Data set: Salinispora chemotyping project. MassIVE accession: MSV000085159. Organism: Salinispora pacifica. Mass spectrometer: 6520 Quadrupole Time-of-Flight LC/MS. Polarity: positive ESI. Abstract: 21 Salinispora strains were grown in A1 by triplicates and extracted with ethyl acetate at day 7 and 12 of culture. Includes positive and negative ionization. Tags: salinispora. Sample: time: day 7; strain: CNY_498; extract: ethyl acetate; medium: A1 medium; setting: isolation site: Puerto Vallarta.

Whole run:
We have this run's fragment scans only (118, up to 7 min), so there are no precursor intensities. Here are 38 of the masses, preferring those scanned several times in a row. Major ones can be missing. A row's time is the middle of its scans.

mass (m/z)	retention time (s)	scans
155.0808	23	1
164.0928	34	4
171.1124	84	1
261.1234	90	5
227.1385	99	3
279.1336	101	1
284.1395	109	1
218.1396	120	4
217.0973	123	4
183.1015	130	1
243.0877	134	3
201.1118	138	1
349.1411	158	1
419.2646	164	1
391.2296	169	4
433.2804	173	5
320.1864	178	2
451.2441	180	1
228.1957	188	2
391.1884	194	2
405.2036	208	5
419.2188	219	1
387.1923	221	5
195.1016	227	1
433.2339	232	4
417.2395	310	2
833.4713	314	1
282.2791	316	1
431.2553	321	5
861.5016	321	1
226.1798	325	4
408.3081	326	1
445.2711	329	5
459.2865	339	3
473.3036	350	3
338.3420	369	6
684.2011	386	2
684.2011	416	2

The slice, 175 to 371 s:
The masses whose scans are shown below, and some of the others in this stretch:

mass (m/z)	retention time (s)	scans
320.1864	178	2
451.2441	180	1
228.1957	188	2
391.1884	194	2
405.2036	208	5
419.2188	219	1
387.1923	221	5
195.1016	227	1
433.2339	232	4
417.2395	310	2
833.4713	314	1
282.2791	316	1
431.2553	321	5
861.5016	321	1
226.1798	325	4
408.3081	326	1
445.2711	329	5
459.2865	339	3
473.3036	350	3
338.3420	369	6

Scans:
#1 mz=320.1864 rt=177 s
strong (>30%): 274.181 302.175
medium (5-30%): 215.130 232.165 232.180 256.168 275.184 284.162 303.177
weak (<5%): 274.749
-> Likely formula C18H25NO4 ([M+H]+, ion C18H26NO4+). Estimated probability 0.86.
Ranked candidates for C18H25NO4 [M+H]+: Camporidine B, CCCCCCC1CN(O)C2C=CC(=CC=CC(=O)O)C23OC13 (42%); something else (58%)
Peak assignments: 302.175 = C18H24NO3+ loss of H2O; 284.162 = C18H22NO2+ loss of 2 H2O; 274.181 = C17H24NO2+ loss of CH2O2; 256.168 = C17H22NO+ loss of CH2O2 + H2O

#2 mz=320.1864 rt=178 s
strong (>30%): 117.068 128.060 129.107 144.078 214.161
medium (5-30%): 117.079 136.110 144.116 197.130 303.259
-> Composition C18H26NO4+; not identified further. This scan alone may not settle the call. Much of the strong signal is not assigned to this ion.

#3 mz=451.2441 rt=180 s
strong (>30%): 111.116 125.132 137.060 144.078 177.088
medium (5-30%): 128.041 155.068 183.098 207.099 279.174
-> By mass alone: 125.132 C9H17+, 111.116 C8H15+.

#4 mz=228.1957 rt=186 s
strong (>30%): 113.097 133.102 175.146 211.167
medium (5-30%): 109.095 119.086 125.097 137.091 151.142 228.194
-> Composition C13H26NO2+; not identified further.

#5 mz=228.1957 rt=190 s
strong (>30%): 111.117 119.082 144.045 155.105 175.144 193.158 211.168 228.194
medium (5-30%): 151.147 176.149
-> Tentative composition C13H26NO2+. Much of the strong signal is not assigned to this ion.

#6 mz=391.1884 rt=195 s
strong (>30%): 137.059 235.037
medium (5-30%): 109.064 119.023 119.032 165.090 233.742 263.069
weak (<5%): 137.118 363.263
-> Not annotated.

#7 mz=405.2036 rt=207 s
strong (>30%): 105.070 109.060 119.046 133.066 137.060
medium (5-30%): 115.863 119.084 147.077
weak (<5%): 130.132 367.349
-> By mass alone: 105.070 C8H9+. Candidate ion formulas, none certain: C21H29N2O6+, score 0.40.

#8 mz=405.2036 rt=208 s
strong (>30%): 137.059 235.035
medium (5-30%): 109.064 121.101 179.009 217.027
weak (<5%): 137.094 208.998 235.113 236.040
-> By mass alone: 121.101 C9H13+. Candidate ion formulas, none certain: C17H35NaO7P+, score 0.26; C24H30NaO4+, score 0.08.

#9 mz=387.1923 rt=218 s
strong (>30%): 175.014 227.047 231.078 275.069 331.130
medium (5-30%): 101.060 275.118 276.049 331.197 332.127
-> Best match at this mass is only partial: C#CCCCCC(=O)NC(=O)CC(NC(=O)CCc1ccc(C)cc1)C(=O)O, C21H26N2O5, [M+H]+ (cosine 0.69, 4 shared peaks).

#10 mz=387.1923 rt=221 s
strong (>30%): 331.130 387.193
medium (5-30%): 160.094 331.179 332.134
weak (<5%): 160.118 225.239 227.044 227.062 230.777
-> Candidate ion formulas, none certain: C21H27N2O5+, score 0.44.

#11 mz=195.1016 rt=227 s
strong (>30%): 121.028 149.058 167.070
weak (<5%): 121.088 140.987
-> Likely formula C11H14O3 ([M+H]+, ion C11H15O3+). Estimated probability 0.83.
Peak assignments: 167.070 = C9H11O3+ loss of C2H4; 149.058 = C9H9O2+ loss of C2H6O; 121.028 = C7H5O2+ loss of C4H10O

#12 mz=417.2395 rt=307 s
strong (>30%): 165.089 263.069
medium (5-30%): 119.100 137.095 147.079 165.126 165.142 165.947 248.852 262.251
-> Tentative composition C21H38O6P+. This scan alone may not settle the call.

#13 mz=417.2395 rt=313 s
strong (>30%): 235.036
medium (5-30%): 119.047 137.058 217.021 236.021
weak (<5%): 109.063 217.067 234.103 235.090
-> Tentatively Salinipostin K, CCCCCCCCCCCCCOP1(=O)OCC2COC(=O)C2=C(CC)O1 or a related isomer (C21H37O6P, [M+H]+). This scan alone may not settle the call. Estimated probability 0.60.
Peak assignments: 235.036 = C8H12O6P+ loss of C13H26

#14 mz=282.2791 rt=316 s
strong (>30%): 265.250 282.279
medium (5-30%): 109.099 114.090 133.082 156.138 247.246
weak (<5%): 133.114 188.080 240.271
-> Composition C18H36NO+; not identified further.

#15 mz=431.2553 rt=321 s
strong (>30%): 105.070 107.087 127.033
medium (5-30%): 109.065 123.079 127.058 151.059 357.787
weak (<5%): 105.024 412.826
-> By mass alone: 109.065 C7H9O+, 105.070 C8H9+.

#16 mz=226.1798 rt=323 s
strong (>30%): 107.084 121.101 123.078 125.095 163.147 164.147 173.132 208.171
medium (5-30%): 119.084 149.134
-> Tentative composition C13H24NO2+.

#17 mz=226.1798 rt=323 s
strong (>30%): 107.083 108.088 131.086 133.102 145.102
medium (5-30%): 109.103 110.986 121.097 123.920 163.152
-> Tentative composition C13H24NO2+. This scan alone may not settle the call.

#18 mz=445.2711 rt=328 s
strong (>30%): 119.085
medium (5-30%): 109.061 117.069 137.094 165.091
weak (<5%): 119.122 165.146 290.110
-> Likely formula C23H41O6P ([M+H]+, ion C23H42O6P+). Estimated probability 0.77. Likely class: Lactones. This scan alone may not settle the call.
Ranked candidates for C23H41O6P [M+H]+: Salinipostin C, CCCCCCCCCCCCCOP1(=O)OCC2COC(=O)C2=C(CCCC)O1 (18%); Salinipostin E, CCCCCCCCCCCCCOP1(=O)OCC2COC(=O)C2=C(CC(C)C)O1 (15%); something else (67%)
Peak assignments: 165.091 = C10H13O2+; 119.085 = C9H11+; 117.069 = C9H9+

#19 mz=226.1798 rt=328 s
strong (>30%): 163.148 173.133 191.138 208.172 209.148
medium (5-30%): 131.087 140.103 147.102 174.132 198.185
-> Composition C13H24NO2+; not identified further.

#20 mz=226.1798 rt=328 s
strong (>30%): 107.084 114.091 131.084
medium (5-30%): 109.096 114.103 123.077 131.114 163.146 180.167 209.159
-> Composition C13H24NO2+; not identified further. This scan alone may not settle the call. Much of the strong signal is not assigned to this ion.

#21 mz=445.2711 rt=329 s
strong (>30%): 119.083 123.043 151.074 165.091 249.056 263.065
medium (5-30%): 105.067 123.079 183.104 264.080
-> Tentative composition C23H42O6P+. This scan alone may not settle the call.

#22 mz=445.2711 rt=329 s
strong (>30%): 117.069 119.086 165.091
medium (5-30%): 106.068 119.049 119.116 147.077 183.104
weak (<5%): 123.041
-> Likely formula C23H41O6P ([M+H]+, ion C23H42O6P+). Estimated probability 0.77. Likely class: Lactones. This scan alone may not settle the call.
Ranked candidates for C23H41O6P [M+H]+: Salinipostin C, CCCCCCCCCCCCCOP1(=O)OCC2COC(=O)C2=C(CCCC)O1 (18%); Salinipostin E, CCCCCCCCCCCCCOP1(=O)OCC2COC(=O)C2=C(CC(C)C)O1 (15%); something else (67%)
Peak assignments: 165.091 = C10H13O2+; 119.086 = C9H11+; 119.049 = C8H7O+; 117.069 = C9H9+

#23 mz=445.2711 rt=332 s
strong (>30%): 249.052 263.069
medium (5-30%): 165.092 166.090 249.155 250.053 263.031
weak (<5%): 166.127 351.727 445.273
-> Tentatively Salinipostin E, CCCCCCCCCCCCCOP1(=O)OCC2COC(=O)C2=C(CC(C)C)O1 or a related isomer (C23H41O6P, [M+H]+). This scan alone may not settle the call. Estimated probability 0.51.
Ranked candidates for C23H41O6P [M+H]+: Salinipostin C, CCCCCCCCCCCCCOP1(=O)OCC2COC(=O)C2=C(CCCC)O1 (17%); Salinipostin E, CCCCCCCCCCCCCOP1(=O)OCC2COC(=O)C2=C(CC(C)C)O1 (17%); something else (66%)
Peak assignments: 445.273 = C23H42O6P+ (precursor); 263.069 = C10H16O6P+ loss of C13H26; 249.052 = C9H14O6P+ loss of C14H28; 165.092 = C10H13O2+

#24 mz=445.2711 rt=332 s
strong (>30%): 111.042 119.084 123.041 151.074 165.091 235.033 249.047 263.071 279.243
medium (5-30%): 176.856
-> Tentative composition C23H42O6P+. This scan alone may not settle the call. Much of the strong signal is not assigned to this ion.

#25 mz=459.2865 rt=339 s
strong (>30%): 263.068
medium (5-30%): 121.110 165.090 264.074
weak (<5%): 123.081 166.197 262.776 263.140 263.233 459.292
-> Tentative composition C24H44O6P+. Estimated probability 0.71.
Ranked candidates for C24H43O6P [M+H]+: Salinipostin B, CCCCCCCCCCCCCCOP1(=O)OCC2COC(=O)C2=C(CCCC)O1 (11%); Salinipostin D, CCCCCCCCCCCCCCOP1(=O)OCC2COC(=O)C2=C(CC(C)C)O1 (9%); something else (80%)
Peak assignments: 459.292 = C24H44O6P+ (precursor); 263.068 = C10H16O6P+ loss of C14H28; 165.090 = C10H13O2+

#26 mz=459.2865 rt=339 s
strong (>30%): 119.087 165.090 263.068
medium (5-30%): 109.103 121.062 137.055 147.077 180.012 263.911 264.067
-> Likely formula C24H43O6P ([M+H]+, ion C24H44O6P+). Estimated probability 0.71.
Ranked candidates for C24H43O6P [M+H]+: Salinipostin D, CCCCCCCCCCCCCCOP1(=O)OCC2COC(=O)C2=C(CC(C)C)O1 (30%); Salinipostin B, CCCCCCCCCCCCCCOP1(=O)OCC2COC(=O)C2=C(CCCC)O1 (26%); something else (44%)
Peak assignments: 263.068 = C10H16O6P+ loss of C14H28; 165.090 = C10H13O2+

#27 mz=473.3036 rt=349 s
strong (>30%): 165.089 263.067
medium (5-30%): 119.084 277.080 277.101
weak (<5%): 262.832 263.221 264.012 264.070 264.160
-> Tentatively Salinipostin A, CCCCCCCCCCCCCCCOP1(=O)OCC2COC(=O)C2=C(CCCC)O1 or a related isomer (C25H45O6P, [M+H]+). This scan alone may not settle the call. Estimated probability 0.60.
Peak assignments: 263.067 = C10H16O6P+; 119.084 = C9H11+

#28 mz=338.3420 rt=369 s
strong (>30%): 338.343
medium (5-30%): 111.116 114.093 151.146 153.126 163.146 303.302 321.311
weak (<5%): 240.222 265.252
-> Composition C22H44NO+; not identified further.

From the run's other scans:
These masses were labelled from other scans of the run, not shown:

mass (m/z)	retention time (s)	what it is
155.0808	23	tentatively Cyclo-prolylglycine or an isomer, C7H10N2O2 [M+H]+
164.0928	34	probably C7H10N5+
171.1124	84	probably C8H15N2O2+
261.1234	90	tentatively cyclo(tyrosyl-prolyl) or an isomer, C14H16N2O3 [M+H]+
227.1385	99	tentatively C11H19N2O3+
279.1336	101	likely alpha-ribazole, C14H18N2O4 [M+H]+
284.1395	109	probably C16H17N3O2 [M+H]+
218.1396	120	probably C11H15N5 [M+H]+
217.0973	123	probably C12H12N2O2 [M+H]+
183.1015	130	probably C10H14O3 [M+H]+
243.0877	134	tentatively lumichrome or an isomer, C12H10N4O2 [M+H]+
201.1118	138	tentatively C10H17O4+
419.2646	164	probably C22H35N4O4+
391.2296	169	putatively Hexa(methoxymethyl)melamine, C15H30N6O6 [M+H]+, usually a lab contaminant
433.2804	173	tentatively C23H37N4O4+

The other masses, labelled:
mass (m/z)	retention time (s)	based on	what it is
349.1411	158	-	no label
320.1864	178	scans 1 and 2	probably C18H25NO4 [M+H]+
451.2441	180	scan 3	no label
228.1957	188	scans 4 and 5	probably C13H26NO2+
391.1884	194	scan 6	no label
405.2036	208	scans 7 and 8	no label
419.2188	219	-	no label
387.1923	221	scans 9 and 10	no label
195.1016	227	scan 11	probably C11H14O3 [M+H]+
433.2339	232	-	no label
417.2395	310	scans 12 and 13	tentatively Salinipostin K or an isomer, C21H37O6P [M+H]+
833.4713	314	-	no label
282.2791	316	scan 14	probably C18H36NO+
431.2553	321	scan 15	no label
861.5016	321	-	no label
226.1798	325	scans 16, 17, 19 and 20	tentatively C13H24NO2+
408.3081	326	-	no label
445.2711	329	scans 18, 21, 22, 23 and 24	tentatively Salinipostin E or an isomer, C23H41O6P [M+H]+
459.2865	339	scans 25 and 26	probably C24H43O6P [M+H]+
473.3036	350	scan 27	tentatively Salinipostin A or an isomer, C25H45O6P [M+H]+
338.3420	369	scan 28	probably C22H44NO+
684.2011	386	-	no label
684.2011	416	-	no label